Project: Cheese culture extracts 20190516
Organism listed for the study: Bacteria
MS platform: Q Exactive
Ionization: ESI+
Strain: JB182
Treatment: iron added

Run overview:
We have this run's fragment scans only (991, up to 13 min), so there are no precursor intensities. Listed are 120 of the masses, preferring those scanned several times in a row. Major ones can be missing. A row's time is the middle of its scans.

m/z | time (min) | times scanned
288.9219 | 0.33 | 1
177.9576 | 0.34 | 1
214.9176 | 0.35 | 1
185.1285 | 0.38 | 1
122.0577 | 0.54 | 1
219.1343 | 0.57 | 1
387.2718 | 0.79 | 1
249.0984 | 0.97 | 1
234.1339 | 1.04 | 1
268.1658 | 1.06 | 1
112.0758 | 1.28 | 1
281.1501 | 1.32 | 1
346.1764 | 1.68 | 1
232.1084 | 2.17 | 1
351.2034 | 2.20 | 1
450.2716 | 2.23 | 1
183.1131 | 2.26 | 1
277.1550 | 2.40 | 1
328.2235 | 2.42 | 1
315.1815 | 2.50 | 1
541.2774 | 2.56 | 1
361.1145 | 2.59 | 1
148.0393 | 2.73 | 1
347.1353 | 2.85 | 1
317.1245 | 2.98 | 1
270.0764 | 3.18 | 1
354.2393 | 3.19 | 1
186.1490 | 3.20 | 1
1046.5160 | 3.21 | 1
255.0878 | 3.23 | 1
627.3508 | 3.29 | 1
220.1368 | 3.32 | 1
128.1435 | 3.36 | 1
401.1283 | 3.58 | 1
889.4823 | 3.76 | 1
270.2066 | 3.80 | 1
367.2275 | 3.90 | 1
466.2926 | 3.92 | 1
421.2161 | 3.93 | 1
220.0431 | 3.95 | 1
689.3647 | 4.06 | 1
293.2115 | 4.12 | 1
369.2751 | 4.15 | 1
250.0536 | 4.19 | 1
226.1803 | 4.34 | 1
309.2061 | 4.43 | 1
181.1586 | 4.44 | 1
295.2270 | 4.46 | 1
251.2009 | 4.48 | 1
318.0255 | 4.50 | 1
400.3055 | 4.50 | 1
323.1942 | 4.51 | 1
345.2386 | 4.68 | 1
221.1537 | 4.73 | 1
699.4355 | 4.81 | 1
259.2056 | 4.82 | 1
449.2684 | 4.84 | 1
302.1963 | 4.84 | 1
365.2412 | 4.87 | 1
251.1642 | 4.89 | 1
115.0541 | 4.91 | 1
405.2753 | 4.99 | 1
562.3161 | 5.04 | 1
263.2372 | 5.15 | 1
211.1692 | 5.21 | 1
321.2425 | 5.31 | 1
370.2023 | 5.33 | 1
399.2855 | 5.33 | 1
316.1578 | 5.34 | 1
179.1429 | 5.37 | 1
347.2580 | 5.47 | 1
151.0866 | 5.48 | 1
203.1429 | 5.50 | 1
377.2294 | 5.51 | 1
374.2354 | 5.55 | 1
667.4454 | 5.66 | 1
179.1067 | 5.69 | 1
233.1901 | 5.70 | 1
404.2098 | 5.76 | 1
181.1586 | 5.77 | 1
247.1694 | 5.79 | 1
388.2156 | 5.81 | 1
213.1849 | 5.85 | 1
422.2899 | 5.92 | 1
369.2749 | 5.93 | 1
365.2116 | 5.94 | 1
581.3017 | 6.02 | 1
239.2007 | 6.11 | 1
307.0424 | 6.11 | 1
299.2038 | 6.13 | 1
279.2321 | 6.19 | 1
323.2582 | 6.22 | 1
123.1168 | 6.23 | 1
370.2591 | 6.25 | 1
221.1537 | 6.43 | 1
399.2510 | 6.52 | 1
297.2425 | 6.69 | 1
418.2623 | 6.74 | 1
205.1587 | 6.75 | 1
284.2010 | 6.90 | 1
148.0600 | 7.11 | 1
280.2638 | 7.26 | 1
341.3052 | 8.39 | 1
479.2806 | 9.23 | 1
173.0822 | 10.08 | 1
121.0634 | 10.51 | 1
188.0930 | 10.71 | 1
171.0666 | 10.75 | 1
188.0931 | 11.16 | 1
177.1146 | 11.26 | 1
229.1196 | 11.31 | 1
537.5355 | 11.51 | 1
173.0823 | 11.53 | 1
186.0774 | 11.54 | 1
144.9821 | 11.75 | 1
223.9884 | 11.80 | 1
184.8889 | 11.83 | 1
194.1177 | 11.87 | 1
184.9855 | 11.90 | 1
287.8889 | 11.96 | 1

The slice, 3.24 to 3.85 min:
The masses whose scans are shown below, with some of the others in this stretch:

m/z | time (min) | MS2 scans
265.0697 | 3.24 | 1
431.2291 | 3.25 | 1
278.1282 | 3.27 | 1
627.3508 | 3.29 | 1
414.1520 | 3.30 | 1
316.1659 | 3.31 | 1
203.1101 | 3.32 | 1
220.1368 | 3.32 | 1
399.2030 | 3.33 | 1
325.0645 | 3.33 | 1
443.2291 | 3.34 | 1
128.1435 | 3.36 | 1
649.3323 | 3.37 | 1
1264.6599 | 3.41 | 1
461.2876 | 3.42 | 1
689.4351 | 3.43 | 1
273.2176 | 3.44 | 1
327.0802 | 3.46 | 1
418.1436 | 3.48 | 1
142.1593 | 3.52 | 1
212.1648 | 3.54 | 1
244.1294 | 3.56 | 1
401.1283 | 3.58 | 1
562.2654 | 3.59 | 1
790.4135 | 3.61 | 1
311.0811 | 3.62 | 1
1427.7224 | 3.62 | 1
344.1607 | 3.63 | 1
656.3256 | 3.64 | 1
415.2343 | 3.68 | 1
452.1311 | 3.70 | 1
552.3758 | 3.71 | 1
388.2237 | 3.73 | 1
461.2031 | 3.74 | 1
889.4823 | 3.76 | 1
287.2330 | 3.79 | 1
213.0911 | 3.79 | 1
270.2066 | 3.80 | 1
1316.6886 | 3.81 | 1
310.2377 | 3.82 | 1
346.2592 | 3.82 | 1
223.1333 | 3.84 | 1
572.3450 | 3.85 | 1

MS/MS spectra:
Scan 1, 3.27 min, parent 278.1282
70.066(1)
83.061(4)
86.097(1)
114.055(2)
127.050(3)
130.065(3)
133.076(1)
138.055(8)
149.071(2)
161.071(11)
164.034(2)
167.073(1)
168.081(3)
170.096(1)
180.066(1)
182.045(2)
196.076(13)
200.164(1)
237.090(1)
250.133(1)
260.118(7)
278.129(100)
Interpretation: Ion C17H16N3O+, likely [M+H]+ of C17H15N3O; structure open.
Assigned peaks:
  278.129 precursor
  260.118 C17H14N3+ loss of H2O
  196.076 C13H10NO+ loss of C4H6N2
  170.096 C12H12N+
  168.081 C12H10N+
  161.071 C9H9N2O+
  149.071 C8H9N2O+
  133.076 C8H9N2+
  130.065 C9H8N+
  83.061 C4H7N2+
  70.066 C4H8N+

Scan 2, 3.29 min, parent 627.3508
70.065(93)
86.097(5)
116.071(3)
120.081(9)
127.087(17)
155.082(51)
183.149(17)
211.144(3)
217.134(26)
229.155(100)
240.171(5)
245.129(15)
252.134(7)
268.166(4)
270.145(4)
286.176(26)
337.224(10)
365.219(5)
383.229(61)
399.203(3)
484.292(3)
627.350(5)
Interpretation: [M+H]+ of C32H46N6O7; probably Isoleucine, L-prolyl-phenylalanyl-prolylglycyl-prolyl-, CCC(C)C(NC(=O)C1CCCN1C(=O)CNC(=O)C1CCCN1C(=O)C(Cc1ccccc1)NC(=O)C1CCCN1)C(=O)O or a near isomer. Likely class: Polypeptides.
Assigned peaks:
  627.350 precursor
  383.229 C18H31N4O5+
  365.219 C18H29N4O4+
  337.224 C17H29N4O3+
  286.176 C13H24N3O4+
  268.166 C13H22N3O3+
  252.134 C12H18N3O3+
  245.129 C14H17N2O2+
  240.171 C12H22N3O2+
  229.155 C11H21N2O3+
  217.134 C13H17N2O+
  183.149 C10H19N2O+
  155.082 C7H11N2O2+
  127.087 C6H11N2O+
  120.081 C8H10N+
  86.097 C5H12N+
  70.065 C4H8N+

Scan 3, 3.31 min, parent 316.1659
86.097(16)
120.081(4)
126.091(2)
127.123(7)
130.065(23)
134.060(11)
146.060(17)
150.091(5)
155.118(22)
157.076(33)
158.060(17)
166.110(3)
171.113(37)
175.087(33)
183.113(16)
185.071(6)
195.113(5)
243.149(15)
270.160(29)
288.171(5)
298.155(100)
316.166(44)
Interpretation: [M+H]+ of C17H21N3O3; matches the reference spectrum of CC(C)CC1NC(=O)C2CC3(O)c4ccccc4NC3N2C1=O. No standard was run, so an isomer is possible.
Assigned peaks:
  316.166 precursor
  298.155 C17H20N3O2+ loss of H2O
  288.171 C16H22N3O2+ loss of CO
  270.160 C16H20N3O+ loss of CH2O2
  243.149 C15H19N2O+ loss of C2H3NO2
  195.113 C10H15N2O2+
  185.071 C11H9N2O+
  183.113 C9H15N2O2+
  175.087 C10H11N2O+
  171.113 C8H15N2O2+
  158.060 C10H8NO+
  157.076 C10H9N2+
  155.118 C8H15N2O+
  150.091 C9H12NO+
  146.060 C9H8NO+
  134.060 C8H8NO+
  130.065 C9H8N+
  127.123 C7H15N2+
  126.091 C7H12NO+
  120.081 C8H10N+
  86.097 C5H12N+

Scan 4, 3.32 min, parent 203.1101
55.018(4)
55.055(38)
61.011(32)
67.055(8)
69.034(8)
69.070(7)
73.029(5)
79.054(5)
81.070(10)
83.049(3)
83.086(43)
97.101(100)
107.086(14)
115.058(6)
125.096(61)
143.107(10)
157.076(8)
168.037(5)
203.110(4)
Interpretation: Ion formula C10H19O2S+; adduct and structure open.
Assigned peaks:
  203.110 precursor
  143.107 C8H15O2+ loss of C2H4S
  125.096 C8H13O+ loss of C2H6OS
  115.058 C6H11S+ loss of C4H8O2
  107.086 C8H11+
  97.101 C7H13+
  83.086 C6H11+
  81.070 C6H9+
  79.054 C6H7+
  73.029 C3H5O2+
  69.070 C5H9+
  69.034 C4H5O+
  67.055 C5H7+
  61.011 C2H5S+
  55.055 C4H7+

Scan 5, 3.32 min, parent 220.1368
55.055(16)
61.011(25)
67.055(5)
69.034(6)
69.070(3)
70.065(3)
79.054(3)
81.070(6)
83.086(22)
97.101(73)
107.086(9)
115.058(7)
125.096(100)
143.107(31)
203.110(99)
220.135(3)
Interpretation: Ion formula C10H22NO2S+; adduct and structure open. Likely class: Lactones.
Assigned peaks:
  220.135 precursor
  203.110 C10H19O2S+ loss of NH3
  143.107 C8H15O2+ loss of C2H7NS
  125.096 C8H13O+
  115.058 C6H11S+
  107.086 C8H11+
  97.101 C7H13+
  83.086 C6H11+
  81.070 C6H9+
  69.034 C4H5O+
  67.055 C5H7+
  61.011 C2H5S+
  55.055 C4H7+

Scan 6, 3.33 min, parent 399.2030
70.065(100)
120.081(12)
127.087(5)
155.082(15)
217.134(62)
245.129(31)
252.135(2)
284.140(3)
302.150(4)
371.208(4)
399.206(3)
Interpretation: Ion C21H27N4O4+, likely [M+H]+ of C21H26N4O4; structure open.
Assigned peaks:
  399.206 precursor
  371.208 C20H27N4O3+ loss of CO
  302.150 C16H20N3O3+ loss of C5H7NO
  245.129 C14H17N2O2+
  217.134 C13H17N2O+
  155.082 C7H11N2O2+
  127.087 C6H11N2O+
  120.081 C8H10N+
  70.065 C4H8N+

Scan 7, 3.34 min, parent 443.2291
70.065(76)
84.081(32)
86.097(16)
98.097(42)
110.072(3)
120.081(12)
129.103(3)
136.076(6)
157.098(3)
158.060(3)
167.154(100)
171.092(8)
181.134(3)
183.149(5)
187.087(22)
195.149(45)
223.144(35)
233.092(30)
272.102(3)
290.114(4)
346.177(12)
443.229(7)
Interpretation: Ranked ion formulas (unconfirmed): C23H31N4O5+, score 0.61. The first would be C23H30N4O5 as [M+H]+. Assuming C23H31N4O5+: assigned ions: 346.177 C18H24N3O4+, 233.092 C12H13N2O3+, 223.144 C12H19N2O2+, 195.149 C11H19N2O+, 187.087 C11H11N2O+, 183.149 C10H19N2O+, 171.092 C11H11N2+, 167.154 C10H19N2+, 136.076 C8H10NO+, 120.081 C8H10N+, 98.097 C6H12N+, 86.097 C5H12N+, 84.081 C5H10N+, 70.065 C4H8N+.

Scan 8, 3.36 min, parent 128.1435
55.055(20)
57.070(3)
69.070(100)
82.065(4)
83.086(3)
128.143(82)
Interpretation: Ion formula C8H18N+; adduct and structure open.
Assigned peaks:
  128.143 precursor
  69.070 C5H9+ loss of C3H9N
  55.055 C4H7+ loss of C4H11N

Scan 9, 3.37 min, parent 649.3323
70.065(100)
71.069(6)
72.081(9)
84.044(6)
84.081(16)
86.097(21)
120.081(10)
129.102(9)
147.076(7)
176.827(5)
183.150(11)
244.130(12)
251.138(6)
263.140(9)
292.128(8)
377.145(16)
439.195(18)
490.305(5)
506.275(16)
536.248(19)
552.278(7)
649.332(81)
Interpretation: Comes out with scan 2, and together they fit one molecule, C32H46N6O7, as [M+H]+ there and [M+Na]+ here. That would make the ion C32H46N6NaO7+.
Structure candidates for C32H46N6O7 [M+Na]+, most likely first:
  CCC(C)C(NC(=O)C1CCCN1C(=O)CNC(=O)C1CCCN1C(=O)C(N)Cc1ccccc1)C(=O)N1CCCC1C(=O)O (in silico): 0.08
  CCC(C)C(N)C(=O)N1CCCC1C(=O)N1CCCC1C(=O)NCC(=O)NC(Cc1ccccc1)C(=O)N1CCCC1C(=O)O (in silico): 0.04
  other: 0.88
Assigned peaks:
  649.332 precursor
  552.278 C27H39N5NaO6+ loss of C5H7NO
  536.248 C26H35N5NaO6+
  506.275 C26H37N5NaO4+
  490.305 C28H41N3NaO3+
  377.145 C17H21N4O6+
  292.128 C12H19N3NaO4+
  263.140 C14H19N2O3+
  183.150 C10H19N2O+
  129.102 C6H13N2O+
  120.081 C8H10N+
  86.097 C5H12N+
  84.081 C5H10N+
  84.044 C4H6NO+
  72.081 C4H10N+
  70.065 C4H8N+

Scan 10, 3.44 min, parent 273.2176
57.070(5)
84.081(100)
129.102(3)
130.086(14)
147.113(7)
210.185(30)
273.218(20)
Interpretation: Ion C14H29N2O3+, likely [M+H]+ of C14H28N2O3; structure open. Likely class: Carboxylic acids and derivatives.
Assigned peaks:
  273.218 precursor
  210.185 C13H24NO+ loss of CH5NO2
  147.113 C6H15N2O2+
  130.086 C6H12NO2+
  84.081 C5H10N+
  57.070 C4H9+

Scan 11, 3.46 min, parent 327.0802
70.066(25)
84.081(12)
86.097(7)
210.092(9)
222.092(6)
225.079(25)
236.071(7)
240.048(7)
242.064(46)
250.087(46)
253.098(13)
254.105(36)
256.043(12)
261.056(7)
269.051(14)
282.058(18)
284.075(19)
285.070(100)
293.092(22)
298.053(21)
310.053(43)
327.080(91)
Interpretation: Ion C17H15N2O3S+, likely [M+H]+ of C17H14N2O3S; structure open.
Assigned peaks:
  327.080 precursor
  310.053 C17H12NO3S+ loss of NH3
  298.053 C16H12NO3S+ loss of CH3N
  293.092 C17H13N2O3+ loss of H2S
  285.070 C15H13N2O2S+ loss of C2H2O
  284.075 C16H14NO2S+ loss of HNCO
  282.058 C16H12NO2S+ loss of CH3NO
  269.051 C15H11NO2S+•
  261.056 C17H9O3+
  256.043 C14H10NO2S+ loss of C3H5NO
  254.105 C15H14N2O2+•
  253.098 C15H13N2O2+ loss of C2H2OS
  250.087 C16H12NO2+ loss of CH3NOS
  242.064 C14H12NOS+ loss of C3H3NO2
  240.048 C14H10NOS+ loss of C3H5NO2
  236.071 C15H10NO2+ loss of C2H5NOS
  225.079 C14H11NO2+•
  222.092 C15H12NO+
  210.092 C14H12NO+
  70.066 C4H8N+

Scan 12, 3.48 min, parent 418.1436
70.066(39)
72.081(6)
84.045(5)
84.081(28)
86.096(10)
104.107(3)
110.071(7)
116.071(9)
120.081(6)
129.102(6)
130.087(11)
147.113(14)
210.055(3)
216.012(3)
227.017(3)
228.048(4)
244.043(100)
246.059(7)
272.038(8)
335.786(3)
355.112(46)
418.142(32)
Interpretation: Ranked ion formulas (unconfirmed): C20H24N3O5S+, score 0.60. The first would be C20H23N3O5S as [M+H]+. Assuming C20H24N3O5S+: fragments: 355.112 C19H19N2O3S+, 272.038 C14H10NO3S+, 246.059 C13H12NO2S+, 244.043 C13H10NO2S+, 147.113 C6H15N2O2+, 130.087 C6H12NO2+, 129.102 C6H13N2O+, 120.081 C8H10N+, 116.071 C5H10NO2+, 110.071 C5H8N3+, 86.096 C5H12N+, 84.081 C5H10N+, 84.045 C4H6NO+, 72.081 C4H10N+, 70.066 C4H8N+.

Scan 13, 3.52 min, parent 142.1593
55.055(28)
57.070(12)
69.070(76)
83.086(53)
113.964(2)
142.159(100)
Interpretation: Ion formula C9H20N+; adduct and structure open.
Assigned peaks:
  142.159 precursor
  83.086 C6H11+ loss of C3H9N
  69.070 C5H9+ loss of C4H11N
  57.070 C4H9+ loss of C5H11N
  55.055 C4H7+ loss of C5H13N

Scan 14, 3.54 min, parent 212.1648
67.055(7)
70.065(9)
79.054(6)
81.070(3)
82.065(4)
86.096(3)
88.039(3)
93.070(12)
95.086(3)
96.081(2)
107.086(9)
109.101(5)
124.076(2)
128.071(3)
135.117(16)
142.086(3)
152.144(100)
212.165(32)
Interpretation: Ion formula C12H22NO2+; adduct and structure open.
Assigned peaks:
  212.165 precursor
  152.144 C10H18N+ loss of C2H4O2
  135.117 C10H15+ loss of C2H7NO2
  109.101 C8H13+
  107.086 C8H11+
  93.070 C7H9+
  82.065 C5H8N+
  79.054 C6H7+
  70.065 C4H8N+
  67.055 C5H7+

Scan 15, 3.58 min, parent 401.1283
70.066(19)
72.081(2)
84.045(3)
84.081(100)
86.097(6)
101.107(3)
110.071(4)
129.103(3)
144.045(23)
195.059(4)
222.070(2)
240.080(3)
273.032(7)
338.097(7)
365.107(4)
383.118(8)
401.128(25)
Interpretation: Ion C19H21N4O4S+, likely [M+H]+ of C19H20N4O4S; structure open. Likely class: Indoles and derivatives.
Structure candidates for C19H20N4O4S [M+H]+, most likely first:
  NCCCCC(NC(=O)c1csc(C(=O)c2c[nH]c3ccccc23)n1)C(=O)O (in silico): 0.21
  other: 0.79
Assigned peaks:
  401.128 precursor
  383.118 C19H19N4O3S+ loss of H2O
  365.107 C19H17N4O2S+ loss of 2 H2O
  338.097 C18H16N3O2S+ loss of CH5NO2
  195.059 C9H11N2OS+
  144.045 C9H6NO+
  86.097 C5H12N+
  84.081 C5H10N+
  70.066 C4H8N+

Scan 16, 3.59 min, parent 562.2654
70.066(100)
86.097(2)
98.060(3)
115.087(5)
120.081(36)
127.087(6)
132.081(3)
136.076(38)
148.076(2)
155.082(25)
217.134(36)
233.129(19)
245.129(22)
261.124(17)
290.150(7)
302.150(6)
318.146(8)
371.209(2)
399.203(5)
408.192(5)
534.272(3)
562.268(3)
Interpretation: Ion C30H36N5O6+, likely [M+H]+ of C30H35N5O6; structure open. Likely class: Carboxylic acids and derivatives.
Assigned peaks:
  562.268 precursor
  408.192 C23H26N3O4+
  399.203 C21H27N4O4+
  318.146 C16H20N3O4+
  302.150 C16H20N3O3+
  290.150 C15H20N3O3+
  261.124 C14H17N2O3+
  245.129 C14H17N2O2+
  233.129 C13H17N2O2+
  217.134 C13H17N2O+
  155.082 C7H11N2O2+
  136.076 C8H10NO+
  127.087 C6H11N2O+
  120.081 C8H10N+
  115.087 C5H11N2O+
  70.066 C4H8N+

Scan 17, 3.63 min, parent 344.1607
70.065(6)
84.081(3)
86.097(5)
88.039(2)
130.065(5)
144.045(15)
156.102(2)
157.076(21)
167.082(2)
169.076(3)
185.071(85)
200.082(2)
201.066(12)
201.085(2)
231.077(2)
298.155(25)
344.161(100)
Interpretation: Ion formula C18H22N3O4+; adduct and structure open. Likely class: Carboxylic acids and derivatives.
Assigned peaks:
  344.161 precursor
  298.155 C17H20N3O2+ loss of CH2O2
  201.066 C11H9N2O2+
  185.071 C11H9N2O+
  157.076 C10H9N2+
  144.045 C9H6NO+
  130.065 C9H8N+
  86.097 C5H12N+
  70.065 C4H8N+

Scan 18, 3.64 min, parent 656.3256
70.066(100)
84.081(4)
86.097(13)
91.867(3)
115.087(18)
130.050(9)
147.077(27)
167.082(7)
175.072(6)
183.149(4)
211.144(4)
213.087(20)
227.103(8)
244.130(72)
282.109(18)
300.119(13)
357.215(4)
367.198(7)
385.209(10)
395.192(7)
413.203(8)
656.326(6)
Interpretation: Ion C28H46N7O11+, likely [M+H]+ of C28H45N7O11; structure open. Likely class: Polypeptides.
Assigned peaks:
  656.326 precursor
  385.209 C17H29N4O6+
  367.198 C17H27N4O5+
  300.119 C12H18N3O6+
  282.109 C12H16N3O5+
  244.130 C10H18N3O4+
  227.103 C10H15N2O4+
  213.087 C9H13N2O4+
  183.149 C10H19N2O+
  175.072 C6H11N2O4+
  167.082 C8H11N2O2+
  147.077 C5H11N2O3+
  130.050 C5H8NO3+
  115.087 C5H11N2O+
  86.097 C5H12N+
  84.081 C5H10N+
  70.066 C4H8N+

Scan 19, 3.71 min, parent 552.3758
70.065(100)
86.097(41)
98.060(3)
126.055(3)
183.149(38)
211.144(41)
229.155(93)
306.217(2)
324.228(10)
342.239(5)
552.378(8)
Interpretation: Ion C28H50N5O6+, likely [M+H]+ of C28H49N5O6; structure open. Likely class: Carboxylic acids and derivatives.
Structure candidates for C28H49N5O6 [M+H]+, most likely first:
  CC(C)CC(N)C(=O)N1CCCC1C(=O)NC(CC(C)C)C(=O)N1CCCC1C(=O)NC(CC(C)C)C(=O)O: 0.22
  CCC(C)C(N)C(=O)N1CCCC1C(=O)NC(C(=O)N1CCCC1C(=O)NC(C(=O)O)C(C)CC)C(C)CC (in silico): 0.14
  other: 0.64
Assigned peaks:
  552.378 precursor
  342.239 C17H32N3O4+
  324.228 C17H30N3O3+
  229.155 C11H21N2O3+
  211.144 C11H19N2O2+
  183.149 C10H19N2O+
  86.097 C5H12N+
  70.065 C4H8N+

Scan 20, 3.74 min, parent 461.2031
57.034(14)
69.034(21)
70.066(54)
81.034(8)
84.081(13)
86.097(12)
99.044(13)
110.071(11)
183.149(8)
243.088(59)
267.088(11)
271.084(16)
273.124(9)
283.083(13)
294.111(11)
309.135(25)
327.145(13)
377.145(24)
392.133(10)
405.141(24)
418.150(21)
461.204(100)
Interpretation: Ion formula probably C22H29N4O7+.
Assigned peaks:
  461.204 precursor
  405.141 C18H21N4O7+ loss of C4H8
  392.133 C17H20N4O7+•
  377.145 C17H21N4O6+ loss of C5H8O
  294.111 C16H14N4O2+•
  283.083 C14H11N4O3+
  273.124 C15H17N2O3+
  271.084 C13H11N4O3+
  267.088 C14H11N4O2+
  243.088 C12H11N4O2+
  183.149 C10H19N2O+
  110.071 C5H8N3+
  99.044 C5H7O2+
  86.097 C5H12N+
  84.081 C5H10N+
  81.034 C5H5O+
  70.066 C4H8N+
  69.034 C4H5O+
  57.034 C3H5O+

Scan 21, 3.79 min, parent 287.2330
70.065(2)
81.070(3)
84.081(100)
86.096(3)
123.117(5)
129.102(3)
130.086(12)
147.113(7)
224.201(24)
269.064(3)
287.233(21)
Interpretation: Ion C15H31N2O3+, likely [M+H]+ of C15H30N2O3; structure open.
Structure candidates for C15H30N2O3 [M+H]+, most likely first:
  2-amino-6-(nonanoylamino)hexanoic acid, CCCCCCCCC(=O)NCCCCC(N)C(=O)O (in silico): 0.10
  CC(C)CCCCCC(=O)NC(CCCCN)C(=O)O (in silico): 0.06
  Lys-C9:0, CCCCCCCCC(=O)NC(CCCCN)C(=O)O (in silico): 0.04
  other: 0.80
Assigned peaks:
  287.233 precursor
  224.201 C14H26NO+ loss of CH5NO2
  147.113 C6H15N2O2+
  130.086 C6H12NO2+
  123.117 C9H15+
  84.081 C5H10N+

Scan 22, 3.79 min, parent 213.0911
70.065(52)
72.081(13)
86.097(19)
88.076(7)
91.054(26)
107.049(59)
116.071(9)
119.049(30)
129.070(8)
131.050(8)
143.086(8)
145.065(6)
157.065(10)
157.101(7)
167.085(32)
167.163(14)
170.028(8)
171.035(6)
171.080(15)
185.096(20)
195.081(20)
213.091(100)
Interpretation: Possibly a dimer of the ion at 107.049. Precursor loses H2O to 195.081, CO to 185.096, C2H2O to 171.080, CH2O2 to 167.085. Fragments with one fitting formula: 157.101 C12H13+, 157.065 C11H9O+, 143.086 C11H11+, 129.070 C10H9+, 107.049 C7H7O+, 91.054 C7H7+, 88.076 C4H10NO+, 86.097 C5H12N+, 72.081 C4H10N+, 70.065 C4H8N+. Possible markers: 91.054 (benzyl or tropylium), 86.097 (leucine or isoleucine immonium), 70.065 (proline immonium).

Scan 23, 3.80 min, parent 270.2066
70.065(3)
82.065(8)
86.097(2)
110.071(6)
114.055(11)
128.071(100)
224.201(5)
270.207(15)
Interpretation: Ion C15H28NO3+, likely [M+H]+ of C15H27NO3; structure open. Likely class: Fatty Acyls.
Assigned peaks:
  270.207 precursor
  224.201 C14H26NO+ loss of CH2O2
  128.071 C6H10NO2+
  114.055 C5H8NO2+
  82.065 C5H8N+

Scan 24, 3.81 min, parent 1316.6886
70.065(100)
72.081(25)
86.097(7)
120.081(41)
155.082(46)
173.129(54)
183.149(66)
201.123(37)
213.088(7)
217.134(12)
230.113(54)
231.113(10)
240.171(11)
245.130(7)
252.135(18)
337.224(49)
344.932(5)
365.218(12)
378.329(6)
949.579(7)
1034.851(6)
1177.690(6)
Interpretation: Fragments with one fitting formula: 173.129 C8H17N2O2+, 155.082 C7H11N2O2+, 120.081 C8H10N+, 86.097 C5H12N+, 72.081 C4H10N+, 70.065 C4H8N+. Possible markers: 120.081 (phenylalanine immonium), 70.065 (proline immonium).

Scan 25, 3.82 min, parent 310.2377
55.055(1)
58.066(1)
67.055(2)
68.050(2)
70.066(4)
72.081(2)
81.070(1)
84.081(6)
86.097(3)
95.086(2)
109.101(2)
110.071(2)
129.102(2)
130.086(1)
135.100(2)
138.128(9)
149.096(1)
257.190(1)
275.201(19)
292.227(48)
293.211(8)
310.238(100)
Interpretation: Ion formula C18H32NO3+; adduct and structure open.
Assigned peaks:
  310.238 precursor
  293.211 C18H29O3+ loss of NH3
  292.227 C18H30NO2+ loss of H2O
  275.201 C18H27O2+ loss of H2O + NH3
  138.128 C9H16N+
  109.101 C8H13+
  86.097 C5H12N+
  84.081 C5H10N+
  72.081 C4H10N+
  70.066 C4H8N+
  68.050 C4H6N+

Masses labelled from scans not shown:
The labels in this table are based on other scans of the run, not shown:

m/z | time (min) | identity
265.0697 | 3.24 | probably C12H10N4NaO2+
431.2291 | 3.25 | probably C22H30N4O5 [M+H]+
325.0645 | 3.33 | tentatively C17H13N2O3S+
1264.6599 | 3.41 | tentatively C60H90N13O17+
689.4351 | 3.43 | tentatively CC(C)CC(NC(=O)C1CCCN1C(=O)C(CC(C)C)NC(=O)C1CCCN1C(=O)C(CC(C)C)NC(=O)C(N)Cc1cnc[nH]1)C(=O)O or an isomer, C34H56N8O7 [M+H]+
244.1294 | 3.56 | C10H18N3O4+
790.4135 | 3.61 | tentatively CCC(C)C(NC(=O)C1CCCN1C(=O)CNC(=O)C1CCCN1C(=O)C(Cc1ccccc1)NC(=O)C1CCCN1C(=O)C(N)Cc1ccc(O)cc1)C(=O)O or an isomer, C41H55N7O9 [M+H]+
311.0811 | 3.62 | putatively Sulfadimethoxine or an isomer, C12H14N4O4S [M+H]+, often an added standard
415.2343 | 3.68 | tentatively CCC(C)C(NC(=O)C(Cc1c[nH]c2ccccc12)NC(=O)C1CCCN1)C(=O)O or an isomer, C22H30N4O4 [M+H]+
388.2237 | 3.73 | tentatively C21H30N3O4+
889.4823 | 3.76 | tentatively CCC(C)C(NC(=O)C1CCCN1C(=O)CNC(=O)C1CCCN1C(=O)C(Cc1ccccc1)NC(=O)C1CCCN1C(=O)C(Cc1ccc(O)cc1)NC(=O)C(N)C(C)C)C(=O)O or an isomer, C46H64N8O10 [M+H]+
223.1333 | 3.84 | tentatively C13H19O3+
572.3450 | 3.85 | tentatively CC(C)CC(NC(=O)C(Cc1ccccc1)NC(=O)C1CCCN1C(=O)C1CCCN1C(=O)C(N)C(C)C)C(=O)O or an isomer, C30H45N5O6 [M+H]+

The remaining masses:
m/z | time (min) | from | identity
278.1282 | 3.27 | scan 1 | probably C17H15N3O [M+H]+
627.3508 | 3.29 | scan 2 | likely Isoleucine, L-prolyl-phenylalanyl-prolylglycyl-prolyl- or an isomer, C32H46N6O7 [M+H]+
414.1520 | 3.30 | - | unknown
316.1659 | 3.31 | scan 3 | putatively CC(C)CC1NC(=O)C2CC3(O)c4ccccc4NC3N2C1=O or an isomer, C17H21N3O3 [M+H]+
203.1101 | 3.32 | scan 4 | C10H19O2S+
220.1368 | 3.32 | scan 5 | C10H22NO2S+
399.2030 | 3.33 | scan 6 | probably C21H26N4O4 [M+H]+
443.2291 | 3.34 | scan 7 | unknown
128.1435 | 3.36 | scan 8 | C8H18N+
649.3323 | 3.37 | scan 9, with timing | probably [M+Na]+ of the molecule that gives 627.3508 (C32H46N6O7)
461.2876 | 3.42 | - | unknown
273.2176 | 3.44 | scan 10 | probably C14H28N2O3 [M+H]+
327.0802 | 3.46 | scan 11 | probably C17H14N2O3S [M+H]+
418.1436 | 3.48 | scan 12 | unknown
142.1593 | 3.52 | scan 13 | C9H20N+
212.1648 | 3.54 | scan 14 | C12H22NO2+
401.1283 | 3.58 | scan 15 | probably C19H20N4O4S [M+H]+
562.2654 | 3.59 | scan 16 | probably C30H35N5O6 [M+H]+
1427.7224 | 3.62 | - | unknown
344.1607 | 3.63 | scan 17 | C18H22N3O4+
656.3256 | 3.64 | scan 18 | probably C28H45N7O11 [M+H]+
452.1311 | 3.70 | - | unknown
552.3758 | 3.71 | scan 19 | probably C28H49N5O6 [M+H]+
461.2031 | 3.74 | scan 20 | tentatively C22H29N4O7+
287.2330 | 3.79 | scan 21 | probably C15H30N2O3 [M+H]+
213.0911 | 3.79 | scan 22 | unknown
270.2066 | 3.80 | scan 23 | probably C15H27NO3 [M+H]+
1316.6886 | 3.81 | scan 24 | unknown
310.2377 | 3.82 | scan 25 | C18H32NO3+
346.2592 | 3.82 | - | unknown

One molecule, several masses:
- At 3.29 min, 2 masses probably come from one molecule, likely Isoleucine, L-prolyl-phenylalanyl-prolylglycyl-prolyl- or an isomer (C32H46N6O7): 627.3508 [M+H]+ and 649.3323 [M+Na]+.